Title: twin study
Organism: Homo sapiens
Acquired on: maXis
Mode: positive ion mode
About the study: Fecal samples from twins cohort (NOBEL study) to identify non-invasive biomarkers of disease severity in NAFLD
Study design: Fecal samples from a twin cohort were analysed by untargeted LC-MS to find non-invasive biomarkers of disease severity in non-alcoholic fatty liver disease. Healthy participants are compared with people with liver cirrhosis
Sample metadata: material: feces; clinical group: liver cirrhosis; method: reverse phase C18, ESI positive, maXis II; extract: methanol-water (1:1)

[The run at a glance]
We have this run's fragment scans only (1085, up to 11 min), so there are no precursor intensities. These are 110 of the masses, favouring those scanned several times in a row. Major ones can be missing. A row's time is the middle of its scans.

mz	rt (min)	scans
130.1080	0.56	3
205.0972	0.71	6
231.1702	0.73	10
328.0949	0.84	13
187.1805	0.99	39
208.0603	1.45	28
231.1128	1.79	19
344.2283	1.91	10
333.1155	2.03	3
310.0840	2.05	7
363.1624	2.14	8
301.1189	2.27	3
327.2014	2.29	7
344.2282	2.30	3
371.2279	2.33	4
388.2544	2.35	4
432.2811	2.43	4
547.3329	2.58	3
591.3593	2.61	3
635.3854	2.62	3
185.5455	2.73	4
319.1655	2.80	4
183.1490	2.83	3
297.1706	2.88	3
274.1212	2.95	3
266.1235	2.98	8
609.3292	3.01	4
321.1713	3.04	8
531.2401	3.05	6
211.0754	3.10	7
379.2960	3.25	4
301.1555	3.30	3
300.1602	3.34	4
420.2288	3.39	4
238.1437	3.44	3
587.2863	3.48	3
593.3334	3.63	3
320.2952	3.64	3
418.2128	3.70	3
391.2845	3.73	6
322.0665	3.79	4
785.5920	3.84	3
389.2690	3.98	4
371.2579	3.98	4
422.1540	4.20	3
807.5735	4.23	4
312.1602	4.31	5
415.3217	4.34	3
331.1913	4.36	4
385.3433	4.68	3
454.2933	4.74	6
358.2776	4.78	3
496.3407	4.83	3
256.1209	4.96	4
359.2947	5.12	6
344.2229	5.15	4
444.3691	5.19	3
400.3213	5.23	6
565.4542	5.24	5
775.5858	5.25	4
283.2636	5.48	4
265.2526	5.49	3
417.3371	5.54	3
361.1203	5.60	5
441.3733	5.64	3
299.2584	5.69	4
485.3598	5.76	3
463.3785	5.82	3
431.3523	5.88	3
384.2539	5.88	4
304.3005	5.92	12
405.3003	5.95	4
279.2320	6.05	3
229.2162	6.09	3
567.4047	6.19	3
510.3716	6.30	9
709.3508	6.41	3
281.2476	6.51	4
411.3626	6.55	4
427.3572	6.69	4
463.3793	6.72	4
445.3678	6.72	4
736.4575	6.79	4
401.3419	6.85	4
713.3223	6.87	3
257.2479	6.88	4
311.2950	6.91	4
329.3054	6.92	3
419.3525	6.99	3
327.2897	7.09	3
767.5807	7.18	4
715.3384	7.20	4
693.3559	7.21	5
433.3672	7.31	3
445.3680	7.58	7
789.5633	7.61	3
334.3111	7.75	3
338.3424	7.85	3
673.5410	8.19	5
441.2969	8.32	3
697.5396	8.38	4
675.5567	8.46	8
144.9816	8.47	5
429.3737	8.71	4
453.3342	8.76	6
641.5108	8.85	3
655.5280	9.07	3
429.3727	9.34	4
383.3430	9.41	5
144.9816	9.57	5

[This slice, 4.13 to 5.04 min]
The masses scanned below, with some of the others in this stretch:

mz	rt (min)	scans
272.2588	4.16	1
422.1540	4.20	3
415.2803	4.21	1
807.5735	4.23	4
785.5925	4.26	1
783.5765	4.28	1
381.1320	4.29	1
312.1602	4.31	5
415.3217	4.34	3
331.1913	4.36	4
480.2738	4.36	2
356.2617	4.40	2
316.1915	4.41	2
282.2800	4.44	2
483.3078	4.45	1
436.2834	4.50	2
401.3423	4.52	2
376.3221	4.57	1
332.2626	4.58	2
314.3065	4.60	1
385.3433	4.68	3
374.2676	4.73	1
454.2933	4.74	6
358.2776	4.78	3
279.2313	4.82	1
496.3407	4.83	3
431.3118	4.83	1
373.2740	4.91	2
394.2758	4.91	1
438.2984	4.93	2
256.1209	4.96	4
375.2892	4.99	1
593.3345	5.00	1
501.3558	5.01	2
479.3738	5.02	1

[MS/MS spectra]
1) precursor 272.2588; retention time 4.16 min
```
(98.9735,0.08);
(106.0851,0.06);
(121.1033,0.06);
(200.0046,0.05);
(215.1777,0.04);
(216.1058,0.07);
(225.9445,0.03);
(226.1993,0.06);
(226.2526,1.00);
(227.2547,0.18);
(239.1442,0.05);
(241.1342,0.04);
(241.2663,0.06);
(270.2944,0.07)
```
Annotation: Ion formula C16H34NO2+; adduct and structure open.
Fragment ions: 106.0851 = C4H12NO2+ | 226.2526 = C15H32N+ (CH2O2 lost)

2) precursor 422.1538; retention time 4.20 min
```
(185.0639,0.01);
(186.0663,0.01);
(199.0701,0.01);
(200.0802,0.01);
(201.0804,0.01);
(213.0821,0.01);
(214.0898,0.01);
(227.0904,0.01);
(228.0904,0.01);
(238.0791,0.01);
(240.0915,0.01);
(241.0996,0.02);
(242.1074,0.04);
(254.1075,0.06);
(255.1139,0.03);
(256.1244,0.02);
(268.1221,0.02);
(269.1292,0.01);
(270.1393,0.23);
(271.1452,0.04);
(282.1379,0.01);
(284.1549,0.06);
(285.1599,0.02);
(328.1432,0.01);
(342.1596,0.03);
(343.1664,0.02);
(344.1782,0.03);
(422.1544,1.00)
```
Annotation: Tentatively CC(C)c1nc(N(C)S(C)(=O)=O)nc(-c2ccc(F)cc2)c1C=CC1OCCO1 or a related isomer (C20H24FN3O4S, [M+H]+).
Fragment ions: 185.0639 = C6H14FO3S+ | 186.0663 = C7H9FN3O2+ | 201.0804 = C12H10FN2+ | 238.0791 = C11H13FN3S+ | 240.0915 = C14H11FN3+ | 242.1074 = C14H13FN3+ | 254.1075 = C15H13FN3+ | 268.1221 = C16H15FN3+ | 270.1393 = C16H17FN3+ | 282.1379 = C17H17FN3+ | 284.1549 = C17H19FN3+ | 342.1596 = C19H21FN3O2+ (CH4O2S lost) | 422.1544 = C20H25FN3O4S+ precursor

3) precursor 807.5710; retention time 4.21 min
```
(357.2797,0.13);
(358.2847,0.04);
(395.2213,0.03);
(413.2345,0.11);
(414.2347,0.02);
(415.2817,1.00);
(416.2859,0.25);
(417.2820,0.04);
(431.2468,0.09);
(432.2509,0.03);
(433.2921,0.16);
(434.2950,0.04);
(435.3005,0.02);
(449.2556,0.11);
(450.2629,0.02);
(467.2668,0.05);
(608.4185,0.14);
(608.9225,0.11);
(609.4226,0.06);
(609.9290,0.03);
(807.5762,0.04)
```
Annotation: Ion formula C48H80NaO8+; adduct and structure open. Likely class: Steroids and steroid derivatives.

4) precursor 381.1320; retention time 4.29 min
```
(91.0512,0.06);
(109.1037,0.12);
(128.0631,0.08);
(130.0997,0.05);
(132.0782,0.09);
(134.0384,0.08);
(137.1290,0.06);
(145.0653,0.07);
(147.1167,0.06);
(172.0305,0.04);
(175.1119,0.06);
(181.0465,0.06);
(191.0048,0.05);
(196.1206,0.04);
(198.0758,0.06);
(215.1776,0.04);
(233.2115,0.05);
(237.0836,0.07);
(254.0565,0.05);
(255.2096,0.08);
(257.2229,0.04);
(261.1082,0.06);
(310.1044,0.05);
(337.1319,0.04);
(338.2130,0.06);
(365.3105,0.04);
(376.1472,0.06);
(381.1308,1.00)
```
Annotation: Small ions: 147.1167 C11H15+.

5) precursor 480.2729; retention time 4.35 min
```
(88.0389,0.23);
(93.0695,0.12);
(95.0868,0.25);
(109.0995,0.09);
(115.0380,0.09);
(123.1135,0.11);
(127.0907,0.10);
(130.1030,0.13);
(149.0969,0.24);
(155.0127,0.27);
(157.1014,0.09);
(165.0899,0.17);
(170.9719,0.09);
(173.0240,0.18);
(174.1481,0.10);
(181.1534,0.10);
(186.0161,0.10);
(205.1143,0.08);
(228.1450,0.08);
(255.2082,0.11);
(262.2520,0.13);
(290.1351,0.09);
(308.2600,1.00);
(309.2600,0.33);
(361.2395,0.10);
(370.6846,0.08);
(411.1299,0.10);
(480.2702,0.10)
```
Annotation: A weak lead: LPS 16:0, C22H44NO9P, [M+H-H2O]+.
Fragment ions: 88.0389 = C3H6NO2+ | 93.0695 = C7H9+ | 115.0380 = C5H7O3+ | 165.0899 = C10H13O2+ | 174.1481 = C9H20NO2+ | 186.0161 = C3H9NO6P+ | 255.2082 = C19H27+ | 262.2520 = C18H32N+ | 290.1351 = C9H25NO7P+ | 480.2702 = C22H43NO8P+ precursor

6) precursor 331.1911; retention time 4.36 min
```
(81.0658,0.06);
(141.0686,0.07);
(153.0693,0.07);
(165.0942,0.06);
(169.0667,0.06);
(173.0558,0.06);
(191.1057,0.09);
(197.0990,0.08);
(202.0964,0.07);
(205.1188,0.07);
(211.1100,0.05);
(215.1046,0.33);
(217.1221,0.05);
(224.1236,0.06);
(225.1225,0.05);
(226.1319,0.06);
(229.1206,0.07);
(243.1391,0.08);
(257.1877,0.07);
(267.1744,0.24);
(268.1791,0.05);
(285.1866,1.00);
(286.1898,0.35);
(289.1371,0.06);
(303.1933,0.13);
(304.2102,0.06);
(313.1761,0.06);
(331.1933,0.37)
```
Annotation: Ion formula C20H27O4+; adduct and structure open. A better scan would help confirm this.
Fragment ions: 141.0686 = C11H9+ | 153.0693 = C12H9+ | 191.1057 = C12H15O2+ | 211.1100 = C15H15O+ | 215.1046 = C14H15O2+ | 217.1221 = C14H17O2+ | 229.1206 = C15H17O2+ | 257.1877 = C18H25O+ (C2H2O3 lost) | 267.1744 = C19H23O+ (CH2O2 + H2O lost) | 303.1933 = C19H27O3+ (CO lost)
Structure candidates for C20H26O4 [M+H]+, most likely first: 24% Carnosol, CC(C)c1cc2c(c(O)c1O)C13CCCC(C)(C)C1CC2OC3=O | 5% CC(C)c1cc(O)c2c(c1O)C1CC3C(C)(C)CCCC23C(=O)O1 | 71% not listed

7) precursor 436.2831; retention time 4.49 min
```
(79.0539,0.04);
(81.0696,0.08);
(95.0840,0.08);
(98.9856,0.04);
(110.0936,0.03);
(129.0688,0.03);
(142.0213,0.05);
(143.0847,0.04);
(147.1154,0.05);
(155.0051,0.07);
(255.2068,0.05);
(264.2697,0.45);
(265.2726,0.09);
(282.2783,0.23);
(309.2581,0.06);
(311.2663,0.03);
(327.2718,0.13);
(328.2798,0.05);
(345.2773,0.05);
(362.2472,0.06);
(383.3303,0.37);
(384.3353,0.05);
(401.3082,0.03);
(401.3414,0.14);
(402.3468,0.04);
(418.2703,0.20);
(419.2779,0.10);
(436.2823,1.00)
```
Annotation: Ion formula probably C21H43NO6P+.

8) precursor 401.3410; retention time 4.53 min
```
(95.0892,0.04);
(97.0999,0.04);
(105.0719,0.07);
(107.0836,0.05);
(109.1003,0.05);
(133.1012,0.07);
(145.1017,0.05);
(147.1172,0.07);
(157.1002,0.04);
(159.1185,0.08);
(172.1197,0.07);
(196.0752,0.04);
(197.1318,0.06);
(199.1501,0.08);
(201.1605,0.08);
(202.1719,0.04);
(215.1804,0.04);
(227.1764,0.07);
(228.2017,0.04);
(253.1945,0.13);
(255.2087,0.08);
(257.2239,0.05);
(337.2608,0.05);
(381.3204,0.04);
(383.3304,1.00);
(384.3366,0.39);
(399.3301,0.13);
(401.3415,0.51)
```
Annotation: Likely formula C27H44O2 ([M+H]+, ion C27H45O2+). Likely class: Steroids and steroid derivatives.
Fragment ions: 109.1003 = C8H13+ | 133.1012 = C10H13+ | 197.1318 = C15H17+ | 255.2087 = C19H27+ | 257.2239 = C19H29+ | 383.3304 = C27H43O+ (H2O lost) | 401.3415 = C27H45O2+ precursor
Structure candidates for C27H44O2 [M+H]+, most likely first: 34% alfacalcidol, C=C1C(=CC=C2CCCC3(C)C2CCC3C(C)CCCC(C)C)CC(O)CC1O | 15% cholesta-5,7-dien-3beta,24S-diol, CC(C)C(O)CCC(C)C1CCC2C3=CC=C4CC(O)CCC4(C)C3CCC21C | 9% 7-Dehydrocholesterol 5,6-oxide, CC(C)CCCC(C)C1CCC2C3=CC4OC45CC(O)CCC5(C)C3CCC21C | 7% cholesta-5,7-dien-3beta,25-diol, CC(CCCC(C)(C)O)C1CCC2C3=CC=C4CC(O)CCC4(C)C3CCC21C | 35% not listed

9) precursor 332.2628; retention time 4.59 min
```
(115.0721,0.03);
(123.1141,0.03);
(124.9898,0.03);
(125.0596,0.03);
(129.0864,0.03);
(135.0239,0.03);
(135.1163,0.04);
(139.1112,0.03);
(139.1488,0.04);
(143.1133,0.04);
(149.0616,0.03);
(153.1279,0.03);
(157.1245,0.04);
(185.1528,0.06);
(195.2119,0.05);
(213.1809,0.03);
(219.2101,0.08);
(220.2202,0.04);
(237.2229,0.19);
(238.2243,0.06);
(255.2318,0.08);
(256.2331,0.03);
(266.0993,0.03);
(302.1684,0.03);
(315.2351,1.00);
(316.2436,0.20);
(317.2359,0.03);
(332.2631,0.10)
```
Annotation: Ion formula probably C18H38NO2S+. A better scan would help confirm this.
Fragment ions: 185.1528 = C11H21O2+ | 219.2101 = C16H27+ | 255.2318 = C16H31O2+ (C2H7NS lost) | 315.2351 = C18H35O2S+ (NH3 lost) | 332.2631 = C18H38NO2S+ precursor

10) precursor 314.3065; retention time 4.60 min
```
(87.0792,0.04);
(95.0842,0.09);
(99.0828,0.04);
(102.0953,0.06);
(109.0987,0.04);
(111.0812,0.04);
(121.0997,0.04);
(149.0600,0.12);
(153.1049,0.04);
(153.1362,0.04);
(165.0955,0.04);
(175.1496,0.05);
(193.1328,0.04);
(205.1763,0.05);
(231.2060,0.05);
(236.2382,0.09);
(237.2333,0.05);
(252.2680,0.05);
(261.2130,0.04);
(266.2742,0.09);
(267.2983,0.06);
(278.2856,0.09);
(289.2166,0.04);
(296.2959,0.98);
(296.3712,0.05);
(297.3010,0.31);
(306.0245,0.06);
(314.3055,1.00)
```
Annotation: Ion formula probably C19H40NO2+.

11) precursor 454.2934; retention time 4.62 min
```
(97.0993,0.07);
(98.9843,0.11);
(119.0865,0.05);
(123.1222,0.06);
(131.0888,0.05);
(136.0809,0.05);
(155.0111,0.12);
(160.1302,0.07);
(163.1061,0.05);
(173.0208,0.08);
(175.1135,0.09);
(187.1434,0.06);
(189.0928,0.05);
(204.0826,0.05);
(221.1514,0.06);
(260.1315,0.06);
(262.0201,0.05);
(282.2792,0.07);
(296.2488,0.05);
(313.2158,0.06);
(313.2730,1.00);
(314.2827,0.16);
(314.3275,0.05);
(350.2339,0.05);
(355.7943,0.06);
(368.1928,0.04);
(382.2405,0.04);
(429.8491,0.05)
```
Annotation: lysophosphatidylethanolamine; LPE 16:0; C21H44NO7P; [M+H]+.
Fragment ions: 98.9843 = H4O4P+ | 173.0208 = C3H10O6P+ | 221.1514 = C14H21O2+ | 282.2792 = C18H36NO+ | 313.2730 = C19H37O3+

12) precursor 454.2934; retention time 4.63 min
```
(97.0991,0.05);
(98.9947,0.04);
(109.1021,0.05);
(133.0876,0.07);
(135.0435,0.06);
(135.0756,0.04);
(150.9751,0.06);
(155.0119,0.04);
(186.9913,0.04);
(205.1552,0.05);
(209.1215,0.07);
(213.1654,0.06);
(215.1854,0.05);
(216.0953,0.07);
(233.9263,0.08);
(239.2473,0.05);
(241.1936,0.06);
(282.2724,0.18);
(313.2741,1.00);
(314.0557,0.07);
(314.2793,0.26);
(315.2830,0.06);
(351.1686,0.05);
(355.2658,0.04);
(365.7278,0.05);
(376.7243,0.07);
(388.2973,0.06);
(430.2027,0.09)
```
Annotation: Lipid: LPE 16:0 (C21H44NO7P, [M+H]+).
Fragment ions: 135.0435 = C8H7O2+ | 241.1936 = C18H25+

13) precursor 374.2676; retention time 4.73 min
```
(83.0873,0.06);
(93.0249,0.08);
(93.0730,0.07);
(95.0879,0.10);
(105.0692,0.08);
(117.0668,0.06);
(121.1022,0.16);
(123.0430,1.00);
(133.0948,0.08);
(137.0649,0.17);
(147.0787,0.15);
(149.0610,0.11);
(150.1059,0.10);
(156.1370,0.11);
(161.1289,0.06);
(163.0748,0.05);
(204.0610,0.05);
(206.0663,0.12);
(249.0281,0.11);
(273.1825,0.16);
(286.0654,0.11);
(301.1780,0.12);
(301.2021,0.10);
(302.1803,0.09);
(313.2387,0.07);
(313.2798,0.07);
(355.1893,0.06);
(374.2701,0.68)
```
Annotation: Tentative formulas, best first: C23H36NO3+, score 0.17. Small ions: 105.0692 C8H9+.

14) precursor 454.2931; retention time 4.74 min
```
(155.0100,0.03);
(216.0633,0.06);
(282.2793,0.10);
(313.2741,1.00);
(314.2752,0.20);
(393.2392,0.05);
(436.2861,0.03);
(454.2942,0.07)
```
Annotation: [M+H]+ of LPE 16:0, C21H44NO7P (rule-based lipid annotation). The spectrum gives chain length, not branching or attachment site.
Fragment ions: 393.2392 = C19H38O6P+ (C2H7NO lost) | 454.2942 = C21H45NO7P+ precursor

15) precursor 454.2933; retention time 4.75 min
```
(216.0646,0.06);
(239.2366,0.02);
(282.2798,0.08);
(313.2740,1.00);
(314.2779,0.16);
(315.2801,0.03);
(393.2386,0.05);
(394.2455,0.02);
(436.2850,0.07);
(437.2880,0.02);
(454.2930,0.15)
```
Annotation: Level 3: LPE 16:0 | C21H44NO7P | [M+H]+.
Fragment ions: 393.2386 = C19H38O6P+ (C2H7NO lost) | 454.2930 = C21H45NO7P+ precursor

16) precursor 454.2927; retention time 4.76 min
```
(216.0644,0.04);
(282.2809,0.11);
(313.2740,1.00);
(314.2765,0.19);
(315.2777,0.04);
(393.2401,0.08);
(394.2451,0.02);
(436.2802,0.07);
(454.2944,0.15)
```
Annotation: LPE 16:0, C21H44NO7P, [M+H]+; lysophosphatidylethanolamine by its class-specific fragments.
Fragment ions: 393.2401 = C19H38O6P+ (C2H7NO lost) | 436.2802 = C21H43NO6P+ (H2O lost) | 454.2944 = C21H45NO7P+ precursor

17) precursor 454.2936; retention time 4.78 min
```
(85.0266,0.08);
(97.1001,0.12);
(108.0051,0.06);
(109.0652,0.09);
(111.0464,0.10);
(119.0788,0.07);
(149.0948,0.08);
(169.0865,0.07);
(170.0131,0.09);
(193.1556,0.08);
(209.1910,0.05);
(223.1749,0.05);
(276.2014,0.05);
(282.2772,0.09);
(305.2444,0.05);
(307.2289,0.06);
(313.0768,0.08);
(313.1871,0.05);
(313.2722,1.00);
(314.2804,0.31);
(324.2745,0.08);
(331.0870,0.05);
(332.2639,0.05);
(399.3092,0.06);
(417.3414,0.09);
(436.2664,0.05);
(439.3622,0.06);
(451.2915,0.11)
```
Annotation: Fragments are those of a lysophosphatidylethanolamine. Mass fits LPE 16:0, C21H44NO7P, as [M+H]+.
Fragment ions: 97.1001 = C7H13+ | 149.0948 = C10H13O+ | 282.2772 = C18H36NO+ | 305.2444 = C20H33O2+ | 313.2722 = C19H37O3+

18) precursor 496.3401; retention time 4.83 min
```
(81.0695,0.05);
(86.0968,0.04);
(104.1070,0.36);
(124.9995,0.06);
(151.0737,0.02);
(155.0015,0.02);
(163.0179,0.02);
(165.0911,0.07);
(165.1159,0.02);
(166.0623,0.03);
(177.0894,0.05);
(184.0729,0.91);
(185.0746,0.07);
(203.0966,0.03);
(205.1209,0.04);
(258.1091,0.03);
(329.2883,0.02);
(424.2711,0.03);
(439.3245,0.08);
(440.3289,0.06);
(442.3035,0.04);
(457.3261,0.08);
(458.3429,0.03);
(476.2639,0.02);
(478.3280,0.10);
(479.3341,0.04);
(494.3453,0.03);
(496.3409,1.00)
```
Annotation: Lipid: LPC 16:0 (C24H50NO7P, [M+H]+).
Fragment ions: 81.0695 = C6H9+ | 86.0968 = C5H12N+ | 104.1070 = C5H14NO+ | 124.9995 = C2H6O4P+ | 165.0911 = C10H13O2+ | 177.0894 = C11H13O2+ | 184.0729 = C5H15NO4P+ | 205.1209 = C13H17O2+ | 457.3261 = C22H50O7P+ (C2HN lost) | 478.3280 = C24H49NO6P+ (H2O lost) | 496.3409 = C24H51NO7P+ precursor

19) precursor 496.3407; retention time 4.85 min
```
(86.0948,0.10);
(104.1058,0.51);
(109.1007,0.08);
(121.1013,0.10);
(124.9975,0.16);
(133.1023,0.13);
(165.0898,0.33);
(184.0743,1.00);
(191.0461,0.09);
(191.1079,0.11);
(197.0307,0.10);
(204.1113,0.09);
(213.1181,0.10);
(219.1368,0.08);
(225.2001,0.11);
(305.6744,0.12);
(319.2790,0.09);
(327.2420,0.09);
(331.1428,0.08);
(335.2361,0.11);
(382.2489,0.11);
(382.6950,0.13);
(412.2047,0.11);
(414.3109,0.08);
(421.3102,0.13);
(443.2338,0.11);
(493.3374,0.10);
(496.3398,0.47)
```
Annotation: Ion formula C24H51NO7P+; adduct and structure open. Likely class: Glycerophospholipids.
Fragment ions: 104.1058 = C5H14NO+ | 109.1007 = C8H13+ | 121.1013 = C9H13+ | 165.0898 = C10H13O2+ | 191.0461 = C7H12O4P+ | 219.1368 = C14H19O2+ | 382.2489 = C21H37NO3P+ | 414.3109 = C23H45NO3P+ | 496.3398 = C24H51NO7P+ precursor

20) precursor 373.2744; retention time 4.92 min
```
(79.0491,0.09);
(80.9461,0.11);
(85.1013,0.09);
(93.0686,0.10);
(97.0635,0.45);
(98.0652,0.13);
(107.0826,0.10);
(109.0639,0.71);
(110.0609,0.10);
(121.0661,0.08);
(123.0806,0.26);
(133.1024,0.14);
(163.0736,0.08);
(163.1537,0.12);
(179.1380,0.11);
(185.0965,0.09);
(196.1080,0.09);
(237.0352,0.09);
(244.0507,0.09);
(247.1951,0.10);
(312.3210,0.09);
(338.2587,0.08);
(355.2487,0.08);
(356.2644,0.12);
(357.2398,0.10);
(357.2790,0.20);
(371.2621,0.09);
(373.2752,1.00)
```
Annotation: Tentative formulas, best first: C24H37O3+, score 0.61. If C24H37O3+: peaks explained: 357.2398 C23H33O3+, 163.0736 C10H11O2+, 123.0806 C8H11O+, 109.0639 C7H9O+, 97.0635 C6H9O+, 93.0686 C7H9+, 85.1013 C6H13+.

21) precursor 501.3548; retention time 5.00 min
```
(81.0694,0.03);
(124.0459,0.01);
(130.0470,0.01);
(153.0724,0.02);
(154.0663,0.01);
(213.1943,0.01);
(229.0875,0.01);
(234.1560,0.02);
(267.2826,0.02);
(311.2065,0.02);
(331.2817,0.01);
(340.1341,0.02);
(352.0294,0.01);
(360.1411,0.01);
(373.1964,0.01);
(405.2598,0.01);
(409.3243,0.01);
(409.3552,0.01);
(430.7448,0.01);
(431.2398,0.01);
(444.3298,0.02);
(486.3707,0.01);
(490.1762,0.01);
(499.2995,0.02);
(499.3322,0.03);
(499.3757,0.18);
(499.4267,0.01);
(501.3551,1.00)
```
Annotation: Ion formula probably C29H50NaO5+. This ion alone may not settle the call.

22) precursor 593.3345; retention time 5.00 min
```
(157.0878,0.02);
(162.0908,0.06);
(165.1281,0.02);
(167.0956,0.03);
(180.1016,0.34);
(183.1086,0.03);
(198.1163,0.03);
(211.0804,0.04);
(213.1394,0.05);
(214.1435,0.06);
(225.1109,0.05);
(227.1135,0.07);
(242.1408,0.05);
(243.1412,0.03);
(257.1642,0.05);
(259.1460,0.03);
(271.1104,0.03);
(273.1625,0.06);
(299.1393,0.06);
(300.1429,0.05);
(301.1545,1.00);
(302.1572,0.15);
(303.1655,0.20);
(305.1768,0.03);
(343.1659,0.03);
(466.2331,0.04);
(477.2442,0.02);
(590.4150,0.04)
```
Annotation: Likely formula C33H44N4O6 ([M+H]+, ion C33H45N4O6+). Likely class: Tetrapyrroles and derivatives.
Fragment ions: 162.0908 = C10H12NO+ | 180.1016 = C10H14NO2+ | 214.1435 = C11H20NO3+ | 225.1109 = C12H17O4+ | 227.1135 = C9H15N4O3+ | 257.1642 = C16H21N2O+ | 273.1625 = C21H21+ | 300.1429 = C14H22NO6+ | 301.1545 = C17H21N2O3+ | 303.1655 = C12H23N4O5+

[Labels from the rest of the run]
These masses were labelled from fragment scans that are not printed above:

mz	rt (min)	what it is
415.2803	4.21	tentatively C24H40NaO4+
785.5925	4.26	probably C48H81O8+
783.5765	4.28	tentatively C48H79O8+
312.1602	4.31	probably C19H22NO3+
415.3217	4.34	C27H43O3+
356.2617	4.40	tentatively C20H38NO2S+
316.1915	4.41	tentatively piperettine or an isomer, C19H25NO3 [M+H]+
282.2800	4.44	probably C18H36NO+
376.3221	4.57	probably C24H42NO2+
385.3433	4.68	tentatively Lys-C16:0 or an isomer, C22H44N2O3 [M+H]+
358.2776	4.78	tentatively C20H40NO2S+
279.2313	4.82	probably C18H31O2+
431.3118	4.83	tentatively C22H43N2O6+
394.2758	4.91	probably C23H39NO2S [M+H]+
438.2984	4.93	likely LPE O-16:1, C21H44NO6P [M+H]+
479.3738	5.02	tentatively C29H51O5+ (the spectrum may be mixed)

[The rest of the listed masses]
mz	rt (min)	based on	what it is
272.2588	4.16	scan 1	C16H34NO2+
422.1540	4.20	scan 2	tentatively CC(C)c1nc(N(C)S(C)(=O)=O)nc(-c2ccc(F)cc2)c1C=CC1OCCO1 or an isomer, C20H24FN3O4S [M+H]+
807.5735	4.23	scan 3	C48H80NaO8+
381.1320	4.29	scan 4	unlabelled
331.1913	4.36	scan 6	probably C20H27O4+
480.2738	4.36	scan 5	tentatively LPS 16:0, C22H44NO9P [M+H-H2O]+
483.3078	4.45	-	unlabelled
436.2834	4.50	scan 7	tentatively C21H43NO6P+
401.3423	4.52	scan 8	probably C27H44O2 [M+H]+
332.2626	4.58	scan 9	tentatively C18H38NO2S+
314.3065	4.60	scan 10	tentatively C19H40NO2+
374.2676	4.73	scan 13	unlabelled
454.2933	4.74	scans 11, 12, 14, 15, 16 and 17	LPE 16:0, C21H44NO7P [M+H]+
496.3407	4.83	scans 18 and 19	LPC 16:0, C24H50NO7P [M+H]+
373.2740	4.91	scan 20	unlabelled
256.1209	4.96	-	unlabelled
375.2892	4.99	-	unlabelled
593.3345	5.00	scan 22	probably C33H44N4O6 [M+H]+
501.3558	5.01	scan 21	tentatively C29H50NaO5+